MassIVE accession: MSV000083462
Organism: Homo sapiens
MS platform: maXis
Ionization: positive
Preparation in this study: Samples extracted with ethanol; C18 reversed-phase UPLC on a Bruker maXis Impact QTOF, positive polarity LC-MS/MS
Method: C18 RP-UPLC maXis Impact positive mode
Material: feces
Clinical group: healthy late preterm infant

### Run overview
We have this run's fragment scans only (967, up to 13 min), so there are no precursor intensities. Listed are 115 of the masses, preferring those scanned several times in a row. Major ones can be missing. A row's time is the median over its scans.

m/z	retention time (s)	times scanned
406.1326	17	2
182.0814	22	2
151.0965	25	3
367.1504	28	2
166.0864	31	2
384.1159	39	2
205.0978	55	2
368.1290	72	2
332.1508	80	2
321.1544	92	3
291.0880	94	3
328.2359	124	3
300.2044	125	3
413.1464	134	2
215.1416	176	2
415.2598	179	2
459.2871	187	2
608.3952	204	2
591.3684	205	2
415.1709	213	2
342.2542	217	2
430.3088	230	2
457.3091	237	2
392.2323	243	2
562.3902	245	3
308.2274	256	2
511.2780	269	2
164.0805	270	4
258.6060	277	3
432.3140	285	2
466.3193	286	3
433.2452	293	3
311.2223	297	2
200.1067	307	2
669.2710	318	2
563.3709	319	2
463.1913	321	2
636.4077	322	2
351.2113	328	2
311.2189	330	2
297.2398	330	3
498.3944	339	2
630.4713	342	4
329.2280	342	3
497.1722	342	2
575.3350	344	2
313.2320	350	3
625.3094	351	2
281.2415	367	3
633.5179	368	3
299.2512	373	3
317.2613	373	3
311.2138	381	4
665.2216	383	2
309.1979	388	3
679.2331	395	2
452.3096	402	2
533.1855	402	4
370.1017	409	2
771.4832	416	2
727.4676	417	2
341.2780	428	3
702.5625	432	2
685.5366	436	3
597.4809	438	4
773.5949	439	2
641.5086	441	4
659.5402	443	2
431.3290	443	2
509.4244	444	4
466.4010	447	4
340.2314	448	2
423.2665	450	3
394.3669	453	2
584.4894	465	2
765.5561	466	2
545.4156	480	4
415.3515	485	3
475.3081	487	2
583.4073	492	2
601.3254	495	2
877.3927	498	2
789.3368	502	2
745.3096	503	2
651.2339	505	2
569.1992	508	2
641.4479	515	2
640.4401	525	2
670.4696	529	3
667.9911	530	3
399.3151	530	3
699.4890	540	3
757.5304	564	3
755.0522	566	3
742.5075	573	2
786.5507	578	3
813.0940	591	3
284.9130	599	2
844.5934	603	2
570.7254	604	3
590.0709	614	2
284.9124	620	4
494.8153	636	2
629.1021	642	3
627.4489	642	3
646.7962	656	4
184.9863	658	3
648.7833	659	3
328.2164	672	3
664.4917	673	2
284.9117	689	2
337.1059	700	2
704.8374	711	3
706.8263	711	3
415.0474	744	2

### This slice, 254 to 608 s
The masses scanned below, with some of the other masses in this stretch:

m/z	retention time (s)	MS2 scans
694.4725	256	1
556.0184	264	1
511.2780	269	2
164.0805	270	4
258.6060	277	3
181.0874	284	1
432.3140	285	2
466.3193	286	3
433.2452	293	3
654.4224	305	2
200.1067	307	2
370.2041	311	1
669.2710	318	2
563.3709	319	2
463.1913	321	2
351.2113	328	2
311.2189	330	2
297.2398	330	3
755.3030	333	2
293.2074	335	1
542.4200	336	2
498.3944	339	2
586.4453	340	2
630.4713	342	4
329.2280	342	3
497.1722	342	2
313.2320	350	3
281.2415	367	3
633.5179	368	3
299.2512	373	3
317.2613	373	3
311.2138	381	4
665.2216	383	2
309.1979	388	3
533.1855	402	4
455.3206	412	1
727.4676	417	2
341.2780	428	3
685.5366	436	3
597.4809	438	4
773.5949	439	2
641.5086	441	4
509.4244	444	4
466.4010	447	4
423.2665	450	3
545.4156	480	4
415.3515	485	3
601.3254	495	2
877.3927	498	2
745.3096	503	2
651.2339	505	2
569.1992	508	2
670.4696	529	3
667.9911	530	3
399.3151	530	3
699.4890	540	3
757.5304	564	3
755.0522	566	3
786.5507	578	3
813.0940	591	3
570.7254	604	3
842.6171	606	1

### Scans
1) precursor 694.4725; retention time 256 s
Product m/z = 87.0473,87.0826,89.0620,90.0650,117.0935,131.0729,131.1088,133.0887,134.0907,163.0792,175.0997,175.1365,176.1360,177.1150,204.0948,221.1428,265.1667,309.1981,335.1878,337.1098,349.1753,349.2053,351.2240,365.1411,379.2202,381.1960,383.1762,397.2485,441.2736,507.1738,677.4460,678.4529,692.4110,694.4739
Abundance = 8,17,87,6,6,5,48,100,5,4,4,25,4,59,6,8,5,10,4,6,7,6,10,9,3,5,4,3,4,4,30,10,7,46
Neutral losses: NH3 to 677.4460. By mass alone: 131.1088 C7H15O2+, 87.0826 C5H11O+.

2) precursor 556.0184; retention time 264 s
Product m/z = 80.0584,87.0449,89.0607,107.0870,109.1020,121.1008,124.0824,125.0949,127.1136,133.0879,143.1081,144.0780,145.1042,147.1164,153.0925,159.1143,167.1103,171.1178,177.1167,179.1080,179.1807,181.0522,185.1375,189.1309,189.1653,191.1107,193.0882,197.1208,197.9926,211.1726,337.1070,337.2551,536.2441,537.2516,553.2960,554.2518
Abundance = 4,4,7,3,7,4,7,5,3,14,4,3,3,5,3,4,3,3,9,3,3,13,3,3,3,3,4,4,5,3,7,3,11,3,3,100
By mass alone: 109.1020 C8H13+, 89.0607 C4H9O2+.

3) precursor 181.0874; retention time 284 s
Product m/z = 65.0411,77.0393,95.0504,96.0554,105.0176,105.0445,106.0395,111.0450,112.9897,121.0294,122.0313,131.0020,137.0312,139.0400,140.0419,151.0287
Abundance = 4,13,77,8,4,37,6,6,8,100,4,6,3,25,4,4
C10H13O3+; most likely C10H12O3 as [M+H]+. No structure assigned. Class: Benzene and substituted derivatives.
Ranked candidates for C10H12O3 [M+H]+: Isopropylparaben, CC(C)OC(=O)c1ccc(O)cc1 (48%); Propylparaben, CCCOC(=O)c1ccc(O)cc1 (32%); none of these (20%)
Peaks: 139.0400 C7H7O3+; 121.0294 C7H5O2+; 111.0450 C6H7O2+; 95.0504 C6H7O+; 77.0393 C6H5+

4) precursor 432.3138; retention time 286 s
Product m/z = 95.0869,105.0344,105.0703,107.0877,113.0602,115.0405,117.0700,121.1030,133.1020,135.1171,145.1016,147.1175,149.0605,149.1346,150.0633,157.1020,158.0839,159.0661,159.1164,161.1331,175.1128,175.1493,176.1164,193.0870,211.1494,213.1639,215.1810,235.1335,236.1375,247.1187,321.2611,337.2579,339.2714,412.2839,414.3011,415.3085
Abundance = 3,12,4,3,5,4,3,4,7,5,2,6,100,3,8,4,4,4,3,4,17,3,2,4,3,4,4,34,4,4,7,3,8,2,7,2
The ion is C26H42NO4+. Class: Steroids and steroid derivatives.
Peaks: 414.3011 C26H40NO3+; 339.2714 C24H35O+; 321.2611 C24H33+; 235.1335 C14H19O3+; 215.1810 C16H23+; 213.1639 C16H21+; 175.1128 C12H15O+; 161.1331 C12H17+; 159.0661 C7H11O4+; 149.0605 C9H9O2+; 147.1175 C11H15+; 135.1171 C10H15+; 133.1020 C10H13+; 115.0405 C5H7O3+; 113.0602 C6H9O2+; 105.0703 C8H9+; 105.0344 C7H5O+

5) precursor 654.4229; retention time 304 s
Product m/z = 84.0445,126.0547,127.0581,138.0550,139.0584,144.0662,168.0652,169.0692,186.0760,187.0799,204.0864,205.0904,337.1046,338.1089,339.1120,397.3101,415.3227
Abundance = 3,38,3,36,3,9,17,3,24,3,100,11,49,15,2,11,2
C35H60NO10+; most likely C35H59NO10 as [M+H]+. No structure assigned. Class: Steroids and steroid derivatives.
Ranked candidates for C35H59NO10 [M+H]+: CC(=O)NC1C(OC2CC3CC(O)CCC3(C)C3CC(O)C4(C)C(C(C)CCCC(C)C(=O)O)CCC4C23)OC(CO)C(O)C1O (in silico) (7%); CC(=O)NC1C(OC2CCC3(C)C(C2)CC(O)C2C3CC(O)C3(C)C(C(C)CCCC(C)C(=O)O)CCC23)OC(CO)C(O)C1O (in silico) (5%); CC(=O)NC1C(OC2CC3C(C(O)CC4CC(O)CCC43C)C3CCC(C(C)CCCC(C)C(=O)O)C23C)OC(CO)C(O)C1O (in silico) (5%); none of these (83%)
Peaks: 397.3101 C27H41O2+; 204.0864 C8H14NO5+; 186.0760 C8H12NO4+; 168.0652 C8H10NO3+; 144.0662 C6H10NO3+; 138.0550 C7H8NO2+; 126.0547 C6H8NO2+

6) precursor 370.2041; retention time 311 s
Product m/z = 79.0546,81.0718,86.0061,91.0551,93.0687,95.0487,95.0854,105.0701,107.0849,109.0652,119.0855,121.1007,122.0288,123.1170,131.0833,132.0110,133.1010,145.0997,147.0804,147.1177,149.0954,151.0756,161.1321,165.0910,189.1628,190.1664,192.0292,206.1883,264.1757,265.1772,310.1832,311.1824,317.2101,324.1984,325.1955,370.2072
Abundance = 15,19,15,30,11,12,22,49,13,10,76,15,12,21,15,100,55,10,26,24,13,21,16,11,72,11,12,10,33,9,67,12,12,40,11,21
C19H32NO4S+; most likely C19H31NO4S as [M+H]+. No structure assigned.
Peaks: 370.2072 C19H32NO4S+ precursor; 324.1984 C18H30NO2S+; 310.1832 C17H28NO2S+; 264.1757 C19H22N+; 189.1628 C14H21+; 165.0910 C10H13O2+; 161.1321 C12H17+; 151.0756 C9H11O2+; 149.0954 C10H13O+; 147.1177 C11H15+; 147.0804 C10H11O+; 145.0997 C11H13+; 133.1010 C10H13+; 132.0110 C4H6NO2S+; 123.1170 C9H15+; 122.0288 C3H8NO2S+; 121.1007 C9H13+; 119.0855 C9H11+; 109.0652 C7H9O+; 107.0849 C8H11+; 105.0701 C8H9+; 95.0854 C7H11+; 95.0487 C6H7O+; 93.0687 C7H9+; 91.0551 C7H7+; 86.0061 C3H4NS+; 81.0718 C6H9+; 79.0546 C6H7+

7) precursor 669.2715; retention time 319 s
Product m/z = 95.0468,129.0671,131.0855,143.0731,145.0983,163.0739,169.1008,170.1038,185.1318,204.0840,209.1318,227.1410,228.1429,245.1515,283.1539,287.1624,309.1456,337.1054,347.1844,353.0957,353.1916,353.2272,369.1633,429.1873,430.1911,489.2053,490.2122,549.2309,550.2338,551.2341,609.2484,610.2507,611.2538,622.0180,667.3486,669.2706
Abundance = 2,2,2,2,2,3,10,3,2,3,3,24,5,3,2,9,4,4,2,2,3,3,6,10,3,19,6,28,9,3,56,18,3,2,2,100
Ion formula probably C30H46NaO15+. A better scan would help confirm this.
Peaks: 669.2706 C30H46NaO15+ precursor; 609.2484 C28H42NaO13+; 489.2053 C24H34NaO9+; 429.1873 C22H30NaO7+; 309.1456 C18H22NaO3+; 227.1410 C14H20NaO+; 131.0855 C10H11+

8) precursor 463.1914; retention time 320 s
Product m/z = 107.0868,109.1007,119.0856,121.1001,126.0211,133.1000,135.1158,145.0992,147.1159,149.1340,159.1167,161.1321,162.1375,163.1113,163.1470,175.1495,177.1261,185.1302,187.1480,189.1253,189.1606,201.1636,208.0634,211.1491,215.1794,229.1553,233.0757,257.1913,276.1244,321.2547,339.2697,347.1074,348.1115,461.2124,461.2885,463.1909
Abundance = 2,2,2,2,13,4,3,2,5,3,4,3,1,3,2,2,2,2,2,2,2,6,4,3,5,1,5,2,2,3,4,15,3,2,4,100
Ion formula probably C22H32NaO9+. A better scan would help confirm this.
Peaks: 463.1909 C22H32NaO9+ precursor; 347.1074 C16H20NaO7+; 229.1553 C14H22NaO+; 211.1491 C16H19+; 189.1253 C11H18NaO+; 175.1495 C13H19+; 149.1340 C11H17+; 119.0856 C9H11+; 107.0868 C8H11+

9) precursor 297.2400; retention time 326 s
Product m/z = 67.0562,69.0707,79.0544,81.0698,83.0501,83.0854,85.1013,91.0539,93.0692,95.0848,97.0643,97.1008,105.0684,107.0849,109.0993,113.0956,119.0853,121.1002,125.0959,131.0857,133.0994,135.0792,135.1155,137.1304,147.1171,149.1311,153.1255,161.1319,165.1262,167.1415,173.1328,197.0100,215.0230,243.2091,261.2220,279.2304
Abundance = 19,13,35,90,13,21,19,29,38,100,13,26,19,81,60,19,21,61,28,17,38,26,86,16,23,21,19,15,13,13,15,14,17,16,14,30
The ion is C18H33O3+. A better scan would help confirm this.
Peaks: 279.2304 C18H31O2+; 261.2220 C18H29O+; 243.2091 C18H27+; 165.1262 C11H17O+; 161.1319 C12H17+; 149.1311 C11H17+; 147.1171 C11H15+; 135.1155 C10H15+; 135.0792 C9H11O+; 131.0857 C10H11+; 125.0959 C8H13O+; 121.1002 C9H13+; 119.0853 C9H11+; 113.0956 C7H13O+; 107.0849 C8H11+; 105.0684 C8H9+; 97.1008 C7H13+; 97.0643 C6H9O+; 95.0848 C7H11+; 93.0692 C7H9+; 91.0539 C7H7+; 85.1013 C6H13+; 83.0854 C6H11+; 83.0501 C5H7O+; 81.0698 C6H9+; 79.0544 C6H7+; 69.0707 C5H9+; 67.0562 C5H7+

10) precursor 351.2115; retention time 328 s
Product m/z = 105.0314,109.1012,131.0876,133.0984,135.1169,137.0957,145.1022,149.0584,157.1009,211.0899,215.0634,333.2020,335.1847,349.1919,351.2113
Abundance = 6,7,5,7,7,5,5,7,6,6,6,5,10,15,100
Ion formula probably C18H32NaO5+. A better scan would help confirm this.
Peaks: 351.2113 C18H32NaO5+ precursor; 335.1847 C17H28NaO5+; 333.2020 C18H30NaO4+; 145.1022 C11H13+; 135.1169 C10H15+; 131.0876 C10H11+; 109.1012 C8H13+; 105.0314 C5H6NaO+

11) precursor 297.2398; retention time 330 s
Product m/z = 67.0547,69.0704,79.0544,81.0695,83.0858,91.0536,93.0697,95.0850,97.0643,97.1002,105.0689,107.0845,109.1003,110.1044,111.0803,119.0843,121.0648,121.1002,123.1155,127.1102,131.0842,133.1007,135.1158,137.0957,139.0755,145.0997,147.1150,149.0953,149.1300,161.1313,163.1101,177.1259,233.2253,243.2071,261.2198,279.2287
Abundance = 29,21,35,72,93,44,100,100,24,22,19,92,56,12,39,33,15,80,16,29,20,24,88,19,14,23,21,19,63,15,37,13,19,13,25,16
Ion formula probably C18H33O3+. A better scan would help confirm this.
Peaks: 261.2198 C18H29O+; 233.2253 C17H29+; 161.1313 C12H17+; 149.0953 C10H13O+; 139.0755 C8H11O2+; 137.0957 C9H13O+; 135.1158 C10H15+; 133.1007 C10H13+; 131.0842 C10H11+; 123.1155 C9H15+; 121.1002 C9H13+; 121.0648 C8H9O+; 119.0843 C9H11+; 111.0803 C7H11O+; 109.1003 C8H13+; 107.0845 C8H11+; 105.0689 C8H9+; 97.1002 C7H13+; 97.0643 C6H9O+; 95.0850 C7H11+; 93.0697 C7H9+; 91.0536 C7H7+; 83.0858 C6H11+; 81.0695 C6H9+; 79.0544 C6H7+; 69.0704 C5H9+; 67.0547 C5H7+

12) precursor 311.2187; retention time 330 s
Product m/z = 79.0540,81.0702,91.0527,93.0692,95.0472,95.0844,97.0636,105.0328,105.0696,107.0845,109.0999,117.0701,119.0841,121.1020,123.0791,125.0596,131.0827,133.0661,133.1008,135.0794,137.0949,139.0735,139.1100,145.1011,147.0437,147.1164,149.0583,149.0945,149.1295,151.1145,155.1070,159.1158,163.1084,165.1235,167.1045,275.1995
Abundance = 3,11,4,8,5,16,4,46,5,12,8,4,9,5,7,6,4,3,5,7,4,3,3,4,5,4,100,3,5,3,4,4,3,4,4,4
C18H31O4+; most likely C18H30O4 as [M+H]+. No structure assigned.
Ranked candidates for C18H30O4 [M+H]+: Sterebin A, CC(=O)C=CC1C(C)(O)C(O)C(O)C2C(C)(C)CCCC21C (26%); none of these (74%)
Peaks: 275.1995 C18H27O2+; 155.1070 C9H15O2+; 149.0583 C9H9O2+; 147.0437 C9H7O2+; 137.0949 C9H13O+; 135.0794 C9H11O+; 133.1008 C10H13+; 125.0596 C7H9O2+; 123.0791 C8H11O+; 121.1020 C9H13+; 119.0841 C9H11+; 109.0999 C8H13+; 107.0845 C8H11+; 105.0696 C8H9+; 105.0328 C7H5O+; 95.0844 C7H11+; 93.0692 C7H9+; 91.0527 C7H7+; 81.0702 C6H9+

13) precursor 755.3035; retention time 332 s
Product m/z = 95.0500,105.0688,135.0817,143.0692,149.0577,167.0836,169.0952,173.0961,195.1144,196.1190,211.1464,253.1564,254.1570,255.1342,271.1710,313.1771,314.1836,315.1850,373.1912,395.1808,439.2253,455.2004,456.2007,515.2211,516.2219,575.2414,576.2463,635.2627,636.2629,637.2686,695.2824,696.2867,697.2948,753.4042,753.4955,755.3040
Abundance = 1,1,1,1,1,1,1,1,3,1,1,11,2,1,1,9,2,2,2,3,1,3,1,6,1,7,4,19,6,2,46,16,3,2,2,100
Neutral losses: C2H4O2 to 695.2824, C6H12O6 to 575.2414. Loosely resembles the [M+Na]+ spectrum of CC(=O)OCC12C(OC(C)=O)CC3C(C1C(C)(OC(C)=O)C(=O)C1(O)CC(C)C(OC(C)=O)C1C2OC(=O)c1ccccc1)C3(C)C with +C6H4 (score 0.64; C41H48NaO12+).

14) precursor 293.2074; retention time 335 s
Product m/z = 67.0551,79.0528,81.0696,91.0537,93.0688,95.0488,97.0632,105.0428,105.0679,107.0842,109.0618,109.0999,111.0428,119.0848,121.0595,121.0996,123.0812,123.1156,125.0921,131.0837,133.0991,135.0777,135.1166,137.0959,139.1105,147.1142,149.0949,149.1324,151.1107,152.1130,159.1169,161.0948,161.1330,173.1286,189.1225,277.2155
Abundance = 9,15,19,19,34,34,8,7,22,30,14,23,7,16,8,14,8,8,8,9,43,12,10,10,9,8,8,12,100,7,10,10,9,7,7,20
By mass alone: 67.0551 C5H7+. Tentative formulas, best first: C13H29N2O5+, score 0.23.

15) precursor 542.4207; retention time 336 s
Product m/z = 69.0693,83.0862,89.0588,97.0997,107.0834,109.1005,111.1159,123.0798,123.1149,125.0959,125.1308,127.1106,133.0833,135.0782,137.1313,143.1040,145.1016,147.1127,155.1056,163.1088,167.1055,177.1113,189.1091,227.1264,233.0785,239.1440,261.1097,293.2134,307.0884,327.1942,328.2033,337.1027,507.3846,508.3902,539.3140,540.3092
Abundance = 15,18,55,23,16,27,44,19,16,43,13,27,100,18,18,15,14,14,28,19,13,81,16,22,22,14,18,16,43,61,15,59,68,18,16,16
Neutral losses: H2O + NH3 to 507.3846. By mass alone: 111.1159 C8H15+, 97.0997 C7H13+, 89.0588 C4H9O2+, 83.0862 C6H11+, 69.0693 C5H9+. Often a marker: 89.0588 (polyethylene glycol unit); isomers are possible.

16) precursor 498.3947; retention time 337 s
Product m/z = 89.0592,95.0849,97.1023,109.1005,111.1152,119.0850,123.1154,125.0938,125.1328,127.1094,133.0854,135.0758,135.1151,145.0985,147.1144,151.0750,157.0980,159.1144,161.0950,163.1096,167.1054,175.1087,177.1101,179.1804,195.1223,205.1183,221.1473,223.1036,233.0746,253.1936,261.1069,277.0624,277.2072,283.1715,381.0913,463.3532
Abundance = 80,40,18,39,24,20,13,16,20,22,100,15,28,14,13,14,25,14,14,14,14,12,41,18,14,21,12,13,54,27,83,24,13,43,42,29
By mass alone: 125.1328 C9H17+, 97.1023 C7H13+, 89.0592 C4H9O2+. Often a marker: 89.0592 (polyethylene glycol unit); isomers are possible.

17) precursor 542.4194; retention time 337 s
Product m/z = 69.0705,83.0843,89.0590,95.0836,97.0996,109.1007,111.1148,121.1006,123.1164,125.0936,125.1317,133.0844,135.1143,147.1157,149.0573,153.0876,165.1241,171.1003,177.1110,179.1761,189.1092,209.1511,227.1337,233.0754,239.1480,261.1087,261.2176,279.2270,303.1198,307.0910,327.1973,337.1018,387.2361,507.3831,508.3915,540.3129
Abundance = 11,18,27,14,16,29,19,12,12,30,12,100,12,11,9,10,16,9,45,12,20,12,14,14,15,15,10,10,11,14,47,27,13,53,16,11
Neutral losses: H2O + NH3 to 507.3831. By mass alone: 125.1317 C9H17+, 97.0996 C7H13+, 89.0590 C4H9O2+, 83.0843 C6H11+, 69.0705 C5H9+. Often a marker: 89.0590 (polyethylene glycol unit); isomers are possible.

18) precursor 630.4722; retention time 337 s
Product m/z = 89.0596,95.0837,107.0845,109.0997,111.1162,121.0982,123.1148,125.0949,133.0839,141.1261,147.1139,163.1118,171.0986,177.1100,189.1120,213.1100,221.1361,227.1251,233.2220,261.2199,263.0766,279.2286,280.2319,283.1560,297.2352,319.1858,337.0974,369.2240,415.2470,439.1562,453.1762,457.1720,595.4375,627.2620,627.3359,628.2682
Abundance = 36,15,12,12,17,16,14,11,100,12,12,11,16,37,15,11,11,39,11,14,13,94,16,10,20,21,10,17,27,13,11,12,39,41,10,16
Neutral losses: H2O + NH3 to 595.4375. By mass alone: 111.1162 C8H15+, 89.0596 C4H9O2+. Often a marker: 89.0596 (polyethylene glycol unit); isomers are possible.

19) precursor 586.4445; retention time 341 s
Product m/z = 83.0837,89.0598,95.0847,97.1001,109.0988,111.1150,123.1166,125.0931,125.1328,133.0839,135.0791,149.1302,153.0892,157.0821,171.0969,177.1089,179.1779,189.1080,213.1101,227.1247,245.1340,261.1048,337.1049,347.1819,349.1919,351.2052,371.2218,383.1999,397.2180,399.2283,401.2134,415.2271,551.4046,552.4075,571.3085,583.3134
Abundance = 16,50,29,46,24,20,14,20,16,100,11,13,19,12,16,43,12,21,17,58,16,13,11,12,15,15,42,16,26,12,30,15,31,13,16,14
Neutral losses: H2O + NH3 to 551.4046. By mass alone: 125.1328 C9H17+, 97.1001 C7H13+, 89.0598 C4H9O2+. Often a marker: 89.0598 (polyethylene glycol unit); isomers are possible.

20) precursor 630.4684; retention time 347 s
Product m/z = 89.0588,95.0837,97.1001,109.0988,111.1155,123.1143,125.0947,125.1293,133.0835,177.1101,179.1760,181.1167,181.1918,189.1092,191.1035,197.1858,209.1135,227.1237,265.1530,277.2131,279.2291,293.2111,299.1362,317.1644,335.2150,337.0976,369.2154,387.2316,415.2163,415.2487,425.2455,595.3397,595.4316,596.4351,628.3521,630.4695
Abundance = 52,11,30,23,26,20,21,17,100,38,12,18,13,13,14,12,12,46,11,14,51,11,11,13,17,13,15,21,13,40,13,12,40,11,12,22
Neutral losses: H2O + NH3 to 595.4316. By mass alone: 111.1155 C8H15+, 97.1001 C7H13+, 89.0588 C4H9O2+. Often a marker: 89.0588 (polyethylene glycol unit); isomers are possible.

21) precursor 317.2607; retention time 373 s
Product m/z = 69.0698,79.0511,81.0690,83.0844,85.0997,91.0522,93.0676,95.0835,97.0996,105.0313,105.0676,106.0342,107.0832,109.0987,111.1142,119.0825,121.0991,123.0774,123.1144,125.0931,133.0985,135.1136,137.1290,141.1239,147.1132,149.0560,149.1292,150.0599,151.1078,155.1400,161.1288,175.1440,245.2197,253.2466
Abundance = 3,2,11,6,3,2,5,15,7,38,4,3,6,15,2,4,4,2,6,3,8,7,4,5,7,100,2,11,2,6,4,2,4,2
By mass alone: 97.0996 C7H13+, 83.0844 C6H11+.

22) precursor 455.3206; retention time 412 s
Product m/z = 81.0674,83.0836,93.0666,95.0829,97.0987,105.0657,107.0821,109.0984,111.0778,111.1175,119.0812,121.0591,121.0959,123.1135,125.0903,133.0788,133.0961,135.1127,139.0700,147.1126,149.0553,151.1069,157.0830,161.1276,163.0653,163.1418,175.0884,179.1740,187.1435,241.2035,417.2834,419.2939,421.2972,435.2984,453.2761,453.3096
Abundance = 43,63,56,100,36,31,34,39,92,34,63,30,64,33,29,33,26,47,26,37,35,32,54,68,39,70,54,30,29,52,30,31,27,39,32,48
By mass alone: 151.1069 C5H15N2O3+, 133.0961 C5H13N2O2+, 121.0959 C4H13N2O2+, 111.1175 C8H15+.

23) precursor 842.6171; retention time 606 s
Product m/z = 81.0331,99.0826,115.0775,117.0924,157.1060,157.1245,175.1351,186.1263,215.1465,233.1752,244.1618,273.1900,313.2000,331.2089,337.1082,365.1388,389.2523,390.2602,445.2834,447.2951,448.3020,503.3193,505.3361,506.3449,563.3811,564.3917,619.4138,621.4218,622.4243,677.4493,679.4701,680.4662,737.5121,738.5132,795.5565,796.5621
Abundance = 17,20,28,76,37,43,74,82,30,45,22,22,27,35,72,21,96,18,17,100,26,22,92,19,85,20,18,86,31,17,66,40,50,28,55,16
By mass alone: 157.1245 C9H17O2+, 115.0775 C6H11O2+, 99.0826 C6H11O+.

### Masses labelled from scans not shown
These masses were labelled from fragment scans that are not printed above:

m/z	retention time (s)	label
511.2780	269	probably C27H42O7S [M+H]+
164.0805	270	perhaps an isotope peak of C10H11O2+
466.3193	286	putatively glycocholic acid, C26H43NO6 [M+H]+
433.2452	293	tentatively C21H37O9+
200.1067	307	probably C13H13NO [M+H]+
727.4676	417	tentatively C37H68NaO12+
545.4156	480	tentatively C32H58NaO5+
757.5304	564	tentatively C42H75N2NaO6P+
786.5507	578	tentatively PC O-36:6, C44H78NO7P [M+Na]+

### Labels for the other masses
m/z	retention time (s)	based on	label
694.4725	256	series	probably a PEG-type polymer or detergent, in a series 44.026 Da apart in neutral mass
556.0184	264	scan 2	not assigned
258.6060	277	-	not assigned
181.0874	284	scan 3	probably C10H12O3 [M+H]+
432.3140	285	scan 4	C26H42NO4+
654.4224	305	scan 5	probably C35H59NO10 [M+H]+
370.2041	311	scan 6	probably C19H31NO4S [M+H]+
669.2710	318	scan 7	tentatively C30H46NaO15+
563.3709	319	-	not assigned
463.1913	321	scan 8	tentatively C22H32NaO9+
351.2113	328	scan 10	tentatively C18H32NaO5+
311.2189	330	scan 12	probably C18H30O4 [M+H]+
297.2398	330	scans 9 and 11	probably C18H33O3+
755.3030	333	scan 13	not assigned
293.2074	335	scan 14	not assigned
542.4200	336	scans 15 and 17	not assigned
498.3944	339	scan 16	not assigned
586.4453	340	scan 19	not assigned
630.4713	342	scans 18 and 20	not assigned
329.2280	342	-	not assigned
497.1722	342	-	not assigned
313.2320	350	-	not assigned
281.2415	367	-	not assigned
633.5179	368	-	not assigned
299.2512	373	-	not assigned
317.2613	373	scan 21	not assigned
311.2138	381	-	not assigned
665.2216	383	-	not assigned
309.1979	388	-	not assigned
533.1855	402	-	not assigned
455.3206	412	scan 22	not assigned
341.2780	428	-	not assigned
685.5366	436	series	probably a PEG-type polymer or detergent, in a series 44.026 Da apart in neutral mass
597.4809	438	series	probably a PEG-type polymer or detergent, in a series 44.026 Da apart in neutral mass
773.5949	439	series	probably a PEG-type polymer or detergent, in a series 44.026 Da apart in neutral mass
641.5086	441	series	probably a PEG-type polymer or detergent, in a series 44.026 Da apart in neutral mass
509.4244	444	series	probably a PEG-type polymer or detergent, in a series 44.026 Da apart in neutral mass
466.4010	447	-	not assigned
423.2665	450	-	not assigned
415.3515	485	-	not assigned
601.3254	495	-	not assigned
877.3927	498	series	probably a PEG-type polymer or detergent, in a series 44.026 Da apart in neutral mass
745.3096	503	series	probably a PEG-type polymer or detergent, in a series 44.026 Da apart in neutral mass
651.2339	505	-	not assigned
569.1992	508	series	probably a PEG-type polymer or detergent, in a series 44.026 Da apart in neutral mass
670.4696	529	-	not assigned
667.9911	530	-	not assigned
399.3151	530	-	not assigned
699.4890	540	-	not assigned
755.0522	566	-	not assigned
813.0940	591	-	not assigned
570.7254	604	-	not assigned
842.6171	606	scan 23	not assigned